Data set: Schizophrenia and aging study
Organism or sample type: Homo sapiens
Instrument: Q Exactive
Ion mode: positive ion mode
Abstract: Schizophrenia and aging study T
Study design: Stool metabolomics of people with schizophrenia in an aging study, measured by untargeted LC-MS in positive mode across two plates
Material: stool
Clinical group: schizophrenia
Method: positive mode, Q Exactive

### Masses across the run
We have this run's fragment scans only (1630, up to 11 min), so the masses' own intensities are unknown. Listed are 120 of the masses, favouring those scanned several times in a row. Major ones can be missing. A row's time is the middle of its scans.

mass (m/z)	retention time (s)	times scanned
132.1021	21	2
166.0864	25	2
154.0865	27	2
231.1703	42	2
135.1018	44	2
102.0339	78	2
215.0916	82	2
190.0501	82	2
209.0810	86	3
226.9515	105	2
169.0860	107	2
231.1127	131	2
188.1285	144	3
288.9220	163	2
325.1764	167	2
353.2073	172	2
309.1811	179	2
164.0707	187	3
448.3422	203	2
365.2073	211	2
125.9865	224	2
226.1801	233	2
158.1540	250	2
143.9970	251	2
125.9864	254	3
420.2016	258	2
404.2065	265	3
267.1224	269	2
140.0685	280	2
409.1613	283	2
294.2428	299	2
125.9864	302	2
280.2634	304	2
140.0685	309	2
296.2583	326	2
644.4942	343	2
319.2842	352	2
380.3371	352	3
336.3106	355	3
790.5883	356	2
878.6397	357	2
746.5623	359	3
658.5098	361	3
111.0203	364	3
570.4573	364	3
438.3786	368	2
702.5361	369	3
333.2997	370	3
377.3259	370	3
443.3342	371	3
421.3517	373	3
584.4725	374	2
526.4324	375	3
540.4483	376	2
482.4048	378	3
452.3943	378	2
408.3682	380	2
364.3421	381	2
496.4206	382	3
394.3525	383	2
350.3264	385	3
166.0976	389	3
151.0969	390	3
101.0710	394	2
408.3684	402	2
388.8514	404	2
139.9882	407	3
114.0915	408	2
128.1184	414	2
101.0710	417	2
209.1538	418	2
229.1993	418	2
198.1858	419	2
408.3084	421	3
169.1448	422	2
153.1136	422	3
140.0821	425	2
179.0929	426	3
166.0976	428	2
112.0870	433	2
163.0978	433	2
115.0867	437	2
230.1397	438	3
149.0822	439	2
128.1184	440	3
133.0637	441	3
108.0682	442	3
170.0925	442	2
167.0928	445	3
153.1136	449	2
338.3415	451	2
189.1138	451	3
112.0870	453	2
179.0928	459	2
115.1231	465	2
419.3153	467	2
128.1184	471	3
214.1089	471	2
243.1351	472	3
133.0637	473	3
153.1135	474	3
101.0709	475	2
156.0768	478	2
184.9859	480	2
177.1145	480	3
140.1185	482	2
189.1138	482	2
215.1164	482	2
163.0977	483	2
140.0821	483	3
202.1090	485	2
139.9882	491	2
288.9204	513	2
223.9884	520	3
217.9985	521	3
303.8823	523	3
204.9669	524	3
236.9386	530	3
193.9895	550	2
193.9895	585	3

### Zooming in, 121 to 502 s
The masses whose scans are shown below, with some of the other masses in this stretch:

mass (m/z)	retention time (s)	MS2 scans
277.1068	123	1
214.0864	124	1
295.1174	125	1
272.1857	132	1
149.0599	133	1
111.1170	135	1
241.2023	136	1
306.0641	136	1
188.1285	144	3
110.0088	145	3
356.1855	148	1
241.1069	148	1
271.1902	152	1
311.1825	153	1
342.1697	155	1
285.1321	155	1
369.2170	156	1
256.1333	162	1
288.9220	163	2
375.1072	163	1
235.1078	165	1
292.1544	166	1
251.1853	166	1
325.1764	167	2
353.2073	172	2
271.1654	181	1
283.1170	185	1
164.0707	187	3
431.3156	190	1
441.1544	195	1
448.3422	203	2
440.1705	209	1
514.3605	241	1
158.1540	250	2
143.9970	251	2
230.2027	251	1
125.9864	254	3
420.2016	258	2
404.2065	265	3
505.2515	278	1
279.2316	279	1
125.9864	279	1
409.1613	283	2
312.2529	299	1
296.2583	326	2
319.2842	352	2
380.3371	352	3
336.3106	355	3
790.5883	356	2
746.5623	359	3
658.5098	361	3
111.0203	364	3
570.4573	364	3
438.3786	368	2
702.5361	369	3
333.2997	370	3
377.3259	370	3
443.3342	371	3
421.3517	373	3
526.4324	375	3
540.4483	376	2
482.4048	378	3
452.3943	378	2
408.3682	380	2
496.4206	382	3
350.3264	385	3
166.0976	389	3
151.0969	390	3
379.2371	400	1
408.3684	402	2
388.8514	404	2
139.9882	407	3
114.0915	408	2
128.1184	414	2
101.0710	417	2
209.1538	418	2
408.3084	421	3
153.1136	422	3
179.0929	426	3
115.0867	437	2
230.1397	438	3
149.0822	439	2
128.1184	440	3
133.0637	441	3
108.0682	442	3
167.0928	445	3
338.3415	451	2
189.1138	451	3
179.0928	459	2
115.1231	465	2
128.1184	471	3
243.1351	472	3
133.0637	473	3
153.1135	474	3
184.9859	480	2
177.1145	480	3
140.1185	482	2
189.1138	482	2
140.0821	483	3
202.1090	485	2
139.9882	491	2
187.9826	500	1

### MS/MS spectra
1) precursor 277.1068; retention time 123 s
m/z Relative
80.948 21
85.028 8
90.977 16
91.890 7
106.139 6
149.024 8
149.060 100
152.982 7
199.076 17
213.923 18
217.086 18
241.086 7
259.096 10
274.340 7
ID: The ion is C15H17O5+.
Peaks:
241.086 C15H13O3+
217.086 C13H13O3+
199.076 C13H11O2+
149.060 C9H9O2+
149.024 C8H5O3+
85.028 C4H5O2+

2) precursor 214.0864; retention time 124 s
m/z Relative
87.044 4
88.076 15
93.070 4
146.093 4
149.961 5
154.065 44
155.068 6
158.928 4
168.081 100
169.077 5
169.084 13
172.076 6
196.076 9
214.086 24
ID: The ion is C13H12NO2+.
Peaks:
214.086 C13H12NO2+ (precursor)
196.076 C13H10NO+
172.076 C11H10NO+
168.081 C12H10N+
154.065 C11H8N+
93.070 C7H9+

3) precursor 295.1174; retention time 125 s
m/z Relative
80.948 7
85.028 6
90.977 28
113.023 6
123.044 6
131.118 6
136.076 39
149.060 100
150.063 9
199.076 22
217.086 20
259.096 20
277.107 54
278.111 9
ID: Best ion formula, uncertain: C15H19O6+.
Peaks:
277.107 C15H17O5+
259.096 C15H15O4+
217.086 C13H13O3+
199.076 C13H11O2+
149.060 C9H9O2+
123.044 C7H7O2+
113.023 C5H5O3+
85.028 C4H5O2+

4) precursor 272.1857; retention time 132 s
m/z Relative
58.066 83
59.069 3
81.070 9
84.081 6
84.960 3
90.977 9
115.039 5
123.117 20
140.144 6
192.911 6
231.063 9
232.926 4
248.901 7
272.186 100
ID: Ion C14H26NO4+, likely [M+H]+ of C14H25NO4; structure open. A better scan would help confirm this.
Peaks:
272.186 C14H26NO4+ (precursor)
140.144 C9H18N+
123.117 C9H15+
115.039 C5H7O3+
84.081 C5H10N+
81.070 C6H9+
58.066 C3H8N+
Chance of each structure for C14H25NO4 [M+H]+:
CC1(C)CC(OC(=O)CCCC(=O)O)CC(C)(C)N1 0.36
COC(=O)CCC(=O)OC1CC(C)(C)NC(C)(C)C1 0.29
CC(CC(=O)OC1CC(C)(C)NC(C)(C)C1)C(=O)O 0.07
not listed 0.28

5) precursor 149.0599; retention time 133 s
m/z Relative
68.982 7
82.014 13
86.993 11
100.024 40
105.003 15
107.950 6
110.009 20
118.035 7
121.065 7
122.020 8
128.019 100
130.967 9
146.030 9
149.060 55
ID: Best ion formula, uncertain: C9H9O2+. This ion alone may not settle the call. Some main peaks are unassigned, so the spectrum may be mixed.

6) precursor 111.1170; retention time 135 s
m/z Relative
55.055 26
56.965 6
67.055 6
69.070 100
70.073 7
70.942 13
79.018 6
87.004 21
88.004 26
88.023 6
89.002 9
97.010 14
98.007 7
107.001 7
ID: The ion is C8H15+.
Peaks:
69.070 C5H9+
67.055 C5H7+
55.055 C4H7+

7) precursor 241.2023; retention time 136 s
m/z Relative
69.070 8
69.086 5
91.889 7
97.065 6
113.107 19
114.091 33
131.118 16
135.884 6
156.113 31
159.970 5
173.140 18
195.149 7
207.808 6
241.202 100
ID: Ion C12H25N4O+, likely [M+H]+ of C12H24N4O; structure open. Class: Carboxylic acids and derivatives.
Peaks:
241.202 C12H25N4O+ (precursor)
195.149 C11H19N2O+
173.140 C7H17N4O+
156.113 C7H14N3O+
131.118 C6H15N2O+
114.091 C6H12NO+
113.107 C6H13N2+
97.065 C6H9O+
69.070 C5H9+
Chance of each structure for C12H24N4O [M+H]+:
CC(=O)NCCCCNC(N)=NCC=C(C)C 0.29
CC(=O)NCCCCN(CC=C(C)C)C(=N)N 0.24
not listed 0.47

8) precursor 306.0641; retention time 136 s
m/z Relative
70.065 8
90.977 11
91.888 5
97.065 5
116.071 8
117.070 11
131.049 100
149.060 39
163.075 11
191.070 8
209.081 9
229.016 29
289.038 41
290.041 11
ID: Best ion formula, uncertain: C11H16NO7S+.
Peaks:
289.038 C11H13O7S+
229.016 C9H9O5S+
209.081 C11H13O4+
163.075 C10H11O2+
149.060 C9H9O2+
131.049 C9H7O+
117.070 C9H9+
97.065 C6H9O+
Chance of each structure for C11H12O7S [M+NH4]+:
O=C1CCC(Cc2ccc(O)c(OS(=O)(=O)O)c2)O1 0.16
O=C1CCC(Cc2ccc(OS(=O)(=O)O)c(O)c2)O1 0.04
not listed 0.80

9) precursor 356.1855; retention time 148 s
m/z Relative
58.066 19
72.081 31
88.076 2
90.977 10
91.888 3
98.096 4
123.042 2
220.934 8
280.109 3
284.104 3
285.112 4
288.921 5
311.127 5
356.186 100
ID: The ion is C21H26NO4+.
Peaks:
356.186 C21H26NO4+ (precursor)
311.127 C19H19O4+
285.112 C17H17O4+
284.104 C17H16O4+•
98.096 C6H12N+
88.076 C4H10NO+
72.081 C4H10N+
58.066 C3H8N+

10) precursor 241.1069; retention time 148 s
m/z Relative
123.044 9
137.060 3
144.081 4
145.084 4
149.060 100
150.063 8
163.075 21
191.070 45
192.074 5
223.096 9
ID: Ion C12H17O5+, likely [M+H]+ of C12H16O5; structure open.
Peaks:
223.096 C12H15O4+
191.070 C11H11O3+
163.075 C10H11O2+
149.060 C9H9O2+
123.044 C7H7O2+

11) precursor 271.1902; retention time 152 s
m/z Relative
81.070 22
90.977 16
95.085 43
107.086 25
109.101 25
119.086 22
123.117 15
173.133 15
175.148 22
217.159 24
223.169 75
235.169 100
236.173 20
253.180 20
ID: Ion C15H27O4+, likely [M+H]+ of C15H26O4; structure open.
Peaks:
253.180 C15H25O3+
235.169 C15H23O2+
223.169 C14H23O2+
217.159 C15H21O+
175.148 C13H19+
173.133 C13H17+
123.117 C9H15+
119.086 C9H11+
109.101 C8H13+
107.086 C8H11+
95.085 C7H11+
81.070 C6H9+
Chance of each structure for C15H26O4 [M+H]+:
CC1CCC2C(C)(C)CC(C)(CO)C2(O)C1C(=O)O 0.05
CC1(CO)C(O)CCC2(C)C1CCCC21OCCO1 0.05
not listed 0.90

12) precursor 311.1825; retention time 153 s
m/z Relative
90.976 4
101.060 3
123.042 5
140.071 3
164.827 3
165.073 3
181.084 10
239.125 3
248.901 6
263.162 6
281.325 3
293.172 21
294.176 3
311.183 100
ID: Ion C15H28NaO5+, likely [M+Na]+ of C15H28O5; structure open. A better scan would help confirm this.
Peaks:
311.183 C15H28NaO5+ (precursor)
293.172 C15H26NaO4+
263.162 C14H24NaO3+
239.125 C11H20NaO4+
181.084 C8H14NaO3+
123.042 C5H8NaO2+
101.060 C5H9O2+

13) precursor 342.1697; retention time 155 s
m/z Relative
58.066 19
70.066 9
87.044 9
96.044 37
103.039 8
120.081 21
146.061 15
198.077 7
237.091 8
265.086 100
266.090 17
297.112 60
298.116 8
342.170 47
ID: The ion is C20H24NO4+.
Peaks:
342.170 C20H24NO4+ (precursor)
297.112 C18H17O4+
265.086 C17H13O3+
237.091 C16H13O2+
198.077 C9H12NO4+
146.061 C9H8NO+
120.081 C8H10N+
103.039 C4H7O3+
96.044 C5H6NO+
87.044 C4H7O2+
70.066 C4H8N+
58.066 C3H8N+

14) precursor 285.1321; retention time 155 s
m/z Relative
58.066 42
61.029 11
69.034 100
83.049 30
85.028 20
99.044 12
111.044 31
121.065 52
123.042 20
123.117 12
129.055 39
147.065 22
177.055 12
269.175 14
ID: Best ion formula, uncertain: C14H21O6+. This ion alone may not settle the call.
Peaks:
147.065 C6H11O4+
129.055 C6H9O3+
123.117 C9H15+
121.065 C8H9O+
111.044 C6H7O2+
99.044 C5H7O2+
85.028 C4H5O2+
83.049 C5H7O+
69.034 C4H5O+
61.029 C2H5O2+

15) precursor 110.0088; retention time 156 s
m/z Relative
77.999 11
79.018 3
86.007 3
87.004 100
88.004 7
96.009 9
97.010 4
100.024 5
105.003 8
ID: Reads as magnesium adduct ion (MgC3H4NO2+).

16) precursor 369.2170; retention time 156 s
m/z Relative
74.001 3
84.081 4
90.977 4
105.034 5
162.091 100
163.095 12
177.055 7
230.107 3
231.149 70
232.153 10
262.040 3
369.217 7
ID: Formula candidates: C22H29N2O3+, score 0.59. Top candidate: [M+H]+ of C22H28N2O3. Assuming C22H29N2O3+: assigned product ions: 231.149 C14H19N2O+, 177.055 C10H9O3+, 162.091 C10H12NO+, 105.034 C7H5O+.

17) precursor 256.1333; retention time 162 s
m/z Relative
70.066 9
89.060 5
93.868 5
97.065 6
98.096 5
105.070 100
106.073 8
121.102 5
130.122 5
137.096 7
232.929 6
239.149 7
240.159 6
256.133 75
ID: The ion is C16H18NO2+.
Peaks:
256.133 C16H18NO2+ (precursor)
137.096 C9H13O+
121.102 C9H13+
105.070 C8H9+
98.096 C6H12N+
97.065 C6H9O+
70.066 C4H8N+

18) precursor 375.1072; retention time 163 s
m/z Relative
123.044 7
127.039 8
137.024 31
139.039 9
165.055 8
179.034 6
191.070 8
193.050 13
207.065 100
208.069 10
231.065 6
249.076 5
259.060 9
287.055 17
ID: Ion C19H19O8+, likely [M+H]+ of C19H18O8; structure open.
Peaks:
287.055 C15H11O6+
259.060 C14H11O5+
249.076 C13H13O5+
231.065 C13H11O4+
207.065 C11H11O4+
193.050 C10H9O4+
191.070 C11H11O3+
179.034 C9H7O4+
165.055 C9H9O3+
139.039 C7H7O3+
137.024 C7H5O3+
127.039 C6H7O3+
123.044 C7H7O2+

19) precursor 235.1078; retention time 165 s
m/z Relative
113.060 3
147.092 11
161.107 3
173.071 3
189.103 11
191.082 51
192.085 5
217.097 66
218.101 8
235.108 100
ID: The ion is C12H15N2O3+.
Peaks:
235.108 C12H15N2O3+ (precursor)
217.097 C12H13N2O2+
191.082 C10H11N2O2+
189.103 C11H13N2O+
173.071 C10H9N2O+
147.092 C9H11N2+
113.060 C6H9O2+

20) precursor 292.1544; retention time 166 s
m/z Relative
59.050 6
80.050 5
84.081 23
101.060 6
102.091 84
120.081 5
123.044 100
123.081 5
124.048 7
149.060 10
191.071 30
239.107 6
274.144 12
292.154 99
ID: The ion is C16H22NO4+.
Peaks:
292.154 C16H22NO4+ (precursor)
274.144 C16H20NO3+
239.107 C16H15O2+
191.071 C11H11O3+
149.060 C9H9O2+
123.081 C8H11O+
123.044 C7H7O2+
120.081 C8H10N+
102.091 C5H12NO+
101.060 C5H9O2+
84.081 C5H10N+
80.050 C5H6N+
59.050 C3H7O+

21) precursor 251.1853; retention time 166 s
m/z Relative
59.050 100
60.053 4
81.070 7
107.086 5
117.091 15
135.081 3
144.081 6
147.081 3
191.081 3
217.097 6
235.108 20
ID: Ion C12H27O5+, likely [M+H]+ of C12H26O5; structure open. Class: Organooxygen compounds.
Peaks:
117.091 C6H13O2+
107.086 C8H11+
81.070 C6H9+
59.050 C3H7O+
Chance of each structure for C12H26O5 [M+H]+:
Tetrapropylene glycol, CC(O)COC(C)COC(C)COC(C)CO 0.48
CC(O)COCC(C)OC(C)COCC(C)O 0.05
1-[2-[2-(2-hydroxypropoxy)propoxy]propoxy]propan-2-ol, CC(O)COCC(C)OCC(C)OCC(C)O 0.04
CC(O)COC(C)COCC(C)OCC(C)O 0.04
not listed 0.39

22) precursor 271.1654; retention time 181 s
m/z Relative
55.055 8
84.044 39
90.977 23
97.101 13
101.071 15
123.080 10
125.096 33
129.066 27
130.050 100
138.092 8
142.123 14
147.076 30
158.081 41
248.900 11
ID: Probably FA 8:1 amide of glutamine, C13H22N2O4, as [M+H]+.
Peaks:
158.081 C7H12NO3+
147.076 C5H11N2O3+
142.123 C8H16NO+
138.092 C8H12NO+
130.050 C5H8NO3+
129.066 C5H9N2O2+
125.096 C8H13O+
123.080 C8H11O+
101.071 C4H9N2O+
97.101 C7H13+
84.044 C4H6NO+
55.055 C4H7+

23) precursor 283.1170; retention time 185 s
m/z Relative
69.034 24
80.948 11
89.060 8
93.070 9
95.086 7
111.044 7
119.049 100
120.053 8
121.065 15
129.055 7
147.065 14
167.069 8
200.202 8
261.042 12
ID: Formula candidates: C14H19O6+, score 0.09. Precursor loses C6H10O5 to 121.065. By mass alone: 147.065 C6H11O4+, 129.055 C6H9O3+, 121.065 C8H9O+, 111.044 C6H7O2+, 95.086 C7H11+, 93.070 C7H9+, 89.060 C4H9O2+, 69.034 C4H5O+.

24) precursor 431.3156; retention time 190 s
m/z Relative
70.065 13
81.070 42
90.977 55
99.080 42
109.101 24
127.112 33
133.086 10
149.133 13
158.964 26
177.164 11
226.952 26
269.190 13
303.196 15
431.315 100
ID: By mass alone: 149.133 C11H17+, 133.086 C6H13O3+, 127.112 C8H15O+, 109.101 C8H13+, 99.080 C6H11O+, 81.070 C6H9+, 70.065 C4H8N+. Possible markers: 133.086 (polyethylene glycol unit), 70.065 (proline immonium).

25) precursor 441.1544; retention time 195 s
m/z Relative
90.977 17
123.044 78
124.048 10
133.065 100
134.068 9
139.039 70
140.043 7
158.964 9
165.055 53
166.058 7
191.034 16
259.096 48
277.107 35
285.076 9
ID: By mass alone: 139.039 C7H7O3+, 123.044 C7H7O2+.

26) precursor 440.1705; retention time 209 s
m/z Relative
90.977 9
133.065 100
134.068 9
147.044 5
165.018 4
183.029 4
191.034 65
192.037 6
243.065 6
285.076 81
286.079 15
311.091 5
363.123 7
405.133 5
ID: Formula candidates: C16H30N3O9S+, score 0.11.

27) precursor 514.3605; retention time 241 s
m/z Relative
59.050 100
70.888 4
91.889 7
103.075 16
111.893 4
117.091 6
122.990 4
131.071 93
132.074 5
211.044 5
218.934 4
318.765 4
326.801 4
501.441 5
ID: By mass alone: 131.071 C6H11O3+, 117.091 C6H13O2+, 103.075 C5H11O2+, 59.050 C3H7O+.

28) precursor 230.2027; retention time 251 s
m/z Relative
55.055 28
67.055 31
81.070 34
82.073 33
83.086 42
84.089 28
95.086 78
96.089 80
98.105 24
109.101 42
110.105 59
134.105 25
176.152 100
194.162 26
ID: Best ion formula, uncertain: C13H26NO2+. What was isolated is the M+2 isotope of that ion.

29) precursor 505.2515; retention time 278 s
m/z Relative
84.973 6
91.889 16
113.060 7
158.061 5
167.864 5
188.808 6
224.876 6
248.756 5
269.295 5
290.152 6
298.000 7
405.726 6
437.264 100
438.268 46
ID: Formula candidates: C30H37N2O3S+, score 0.08. By mass alone: 113.060 C6H9O2+.

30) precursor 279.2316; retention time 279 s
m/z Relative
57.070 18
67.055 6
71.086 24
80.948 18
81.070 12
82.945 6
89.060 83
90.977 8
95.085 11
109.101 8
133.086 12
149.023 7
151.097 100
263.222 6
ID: Best ion formula, uncertain: C18H31O2+.
Peaks:
109.101 C8H13+
95.085 C7H11+
81.070 C6H9+
71.086 C5H11+
67.055 C5H7+
57.070 C4H9+

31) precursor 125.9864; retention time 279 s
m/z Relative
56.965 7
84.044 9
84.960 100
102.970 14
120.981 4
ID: Reads as calcium adduct ion (CaC3H4NO2+).

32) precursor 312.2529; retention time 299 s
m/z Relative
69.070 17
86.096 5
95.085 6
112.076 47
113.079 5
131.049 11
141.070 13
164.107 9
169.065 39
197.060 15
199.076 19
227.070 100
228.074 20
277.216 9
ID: The ion is C18H34NO3+. Some main peaks are unassigned, so the spectrum may be mixed.

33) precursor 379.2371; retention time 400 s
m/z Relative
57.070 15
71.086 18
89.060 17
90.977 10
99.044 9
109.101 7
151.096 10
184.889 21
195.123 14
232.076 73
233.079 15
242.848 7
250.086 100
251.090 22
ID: Tentatively Octocrylene, CCCCC(CC)COC(=O)C(C#N)=C(c1ccccc1)c1ccccc1 (C24H27NO2, [M+NH4]+). Some main peaks are unassigned, so the spectrum may be mixed.

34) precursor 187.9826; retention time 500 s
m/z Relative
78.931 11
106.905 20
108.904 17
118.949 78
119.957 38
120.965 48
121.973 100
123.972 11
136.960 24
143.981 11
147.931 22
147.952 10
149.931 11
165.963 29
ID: Reads as inorganic or metal-containing ion.

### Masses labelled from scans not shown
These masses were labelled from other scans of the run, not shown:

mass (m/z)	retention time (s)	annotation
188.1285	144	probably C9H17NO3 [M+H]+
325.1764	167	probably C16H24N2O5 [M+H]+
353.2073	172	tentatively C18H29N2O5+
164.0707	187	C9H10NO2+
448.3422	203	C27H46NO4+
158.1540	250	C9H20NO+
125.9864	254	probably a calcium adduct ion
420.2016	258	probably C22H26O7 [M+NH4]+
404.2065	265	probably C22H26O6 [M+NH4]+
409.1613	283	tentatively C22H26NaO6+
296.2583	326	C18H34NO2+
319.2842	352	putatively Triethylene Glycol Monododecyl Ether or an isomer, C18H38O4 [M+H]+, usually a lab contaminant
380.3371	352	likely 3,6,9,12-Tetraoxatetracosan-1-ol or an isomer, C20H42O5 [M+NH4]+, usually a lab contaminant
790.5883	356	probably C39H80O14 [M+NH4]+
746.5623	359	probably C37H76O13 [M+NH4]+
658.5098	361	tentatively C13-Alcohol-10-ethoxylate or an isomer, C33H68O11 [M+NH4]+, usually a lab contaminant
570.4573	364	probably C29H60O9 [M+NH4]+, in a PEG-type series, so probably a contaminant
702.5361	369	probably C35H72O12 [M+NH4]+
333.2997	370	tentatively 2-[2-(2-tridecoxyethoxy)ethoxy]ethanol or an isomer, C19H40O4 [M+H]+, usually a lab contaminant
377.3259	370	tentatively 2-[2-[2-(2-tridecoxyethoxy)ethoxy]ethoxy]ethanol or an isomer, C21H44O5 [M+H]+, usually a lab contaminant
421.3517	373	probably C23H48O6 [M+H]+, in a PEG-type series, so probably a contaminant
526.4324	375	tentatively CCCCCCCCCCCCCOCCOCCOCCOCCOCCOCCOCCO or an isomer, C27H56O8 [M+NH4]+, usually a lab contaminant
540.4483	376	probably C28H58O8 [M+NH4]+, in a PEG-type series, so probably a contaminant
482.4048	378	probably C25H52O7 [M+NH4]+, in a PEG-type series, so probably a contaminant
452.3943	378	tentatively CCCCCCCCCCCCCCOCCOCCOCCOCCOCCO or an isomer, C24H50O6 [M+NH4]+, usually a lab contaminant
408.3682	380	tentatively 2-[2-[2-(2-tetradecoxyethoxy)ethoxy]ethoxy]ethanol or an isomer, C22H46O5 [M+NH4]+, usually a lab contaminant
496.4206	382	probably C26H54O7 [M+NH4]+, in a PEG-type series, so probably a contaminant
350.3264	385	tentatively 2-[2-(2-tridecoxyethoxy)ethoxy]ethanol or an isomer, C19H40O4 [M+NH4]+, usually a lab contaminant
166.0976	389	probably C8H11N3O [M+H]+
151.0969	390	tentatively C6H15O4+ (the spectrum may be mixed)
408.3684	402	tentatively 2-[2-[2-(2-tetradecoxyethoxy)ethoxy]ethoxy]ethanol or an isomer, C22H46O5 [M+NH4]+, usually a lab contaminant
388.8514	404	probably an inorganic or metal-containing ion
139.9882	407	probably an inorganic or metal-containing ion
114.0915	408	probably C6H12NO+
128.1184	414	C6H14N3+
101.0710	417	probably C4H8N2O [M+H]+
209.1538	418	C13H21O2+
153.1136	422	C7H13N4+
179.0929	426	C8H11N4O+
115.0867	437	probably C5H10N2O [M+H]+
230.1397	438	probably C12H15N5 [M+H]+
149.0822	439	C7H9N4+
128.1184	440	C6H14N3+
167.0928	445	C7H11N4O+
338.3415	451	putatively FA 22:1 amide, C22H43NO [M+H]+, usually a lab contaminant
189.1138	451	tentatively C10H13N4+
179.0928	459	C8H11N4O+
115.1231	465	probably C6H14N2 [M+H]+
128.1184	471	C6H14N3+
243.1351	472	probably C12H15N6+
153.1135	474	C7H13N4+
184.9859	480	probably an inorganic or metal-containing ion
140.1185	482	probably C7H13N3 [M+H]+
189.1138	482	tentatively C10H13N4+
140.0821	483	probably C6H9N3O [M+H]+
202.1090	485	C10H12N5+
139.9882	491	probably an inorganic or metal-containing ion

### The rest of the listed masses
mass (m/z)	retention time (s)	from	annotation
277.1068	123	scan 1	C15H17O5+
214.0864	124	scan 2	C13H12NO2+
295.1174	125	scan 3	tentatively C15H19O6+
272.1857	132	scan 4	probably C14H25NO4 [M+H]+
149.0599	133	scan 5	tentatively C9H9O2+ (the spectrum may be mixed)
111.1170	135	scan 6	C8H15+
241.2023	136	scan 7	probably C12H24N4O [M+H]+
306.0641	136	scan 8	tentatively C11H16NO7S+
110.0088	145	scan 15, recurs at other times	probably a magnesium adduct ion (perhaps background, or a peak's tail)
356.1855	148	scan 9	C21H26NO4+
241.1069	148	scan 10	probably C12H16O5 [M+H]+
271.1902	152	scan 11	probably C15H26O4 [M+H]+
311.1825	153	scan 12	probably C15H28O5 [M+Na]+
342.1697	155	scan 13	C20H24NO4+
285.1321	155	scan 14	tentatively C14H21O6+
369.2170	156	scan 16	unlabelled
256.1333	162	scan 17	C16H18NO2+
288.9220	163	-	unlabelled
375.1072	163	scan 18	probably C19H18O8 [M+H]+
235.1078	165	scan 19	C12H15N2O3+
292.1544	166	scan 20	C16H22NO4+
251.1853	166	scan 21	probably C12H26O5 [M+H]+
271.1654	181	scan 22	likely FA 8:1 amide of glutamine, C13H22N2O4 [M+H]+
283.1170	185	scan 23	unlabelled
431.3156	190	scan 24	unlabelled
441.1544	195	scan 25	unlabelled
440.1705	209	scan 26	unlabelled
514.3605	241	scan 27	unlabelled
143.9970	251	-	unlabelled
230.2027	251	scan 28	perhaps an isotope peak of C13H26NO2+
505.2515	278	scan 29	unlabelled
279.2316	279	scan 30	tentatively C18H31O2+
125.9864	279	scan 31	probably a calcium adduct ion
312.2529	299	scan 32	probably C18H34NO3+ (the spectrum may be mixed)
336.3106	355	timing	probably [M+NH4]+ of the molecule that gives 319.2842 (putatively Triethylene Glycol Monododecyl Ether or an isomer), usually a lab contaminant
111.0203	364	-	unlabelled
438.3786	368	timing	probably [M+NH4]+ of the molecule that gives 421.3517 (C23H48O6), in a PEG-type series, so probably a contaminant
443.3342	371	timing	probably [M+Na]+ of the molecule that gives 421.3517 (C23H48O6), in a PEG-type series, so probably a contaminant
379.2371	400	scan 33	tentatively Octocrylene, C24H27NO2 [M+NH4]+ (the spectrum may be mixed), usually a lab contaminant
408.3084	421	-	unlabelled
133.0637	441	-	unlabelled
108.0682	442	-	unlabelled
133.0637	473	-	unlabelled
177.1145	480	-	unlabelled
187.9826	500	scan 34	probably an inorganic or metal-containing ion

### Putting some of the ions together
- At 352 s, 2 masses probably come from one molecule, putatively Triethylene Glycol Monododecyl Ether or an isomer (C18H38O4), usually a lab contaminant: 319.2842 [M+H]+ and 336.3106 [M+NH4]+.
- At 373 s, 3 masses probably come from one molecule, C23H48O6, in a PEG-type series, so probably a contaminant: 421.3517 [M+H]+, 443.3342 [M+Na]+ and 438.3786 [M+NH4]+.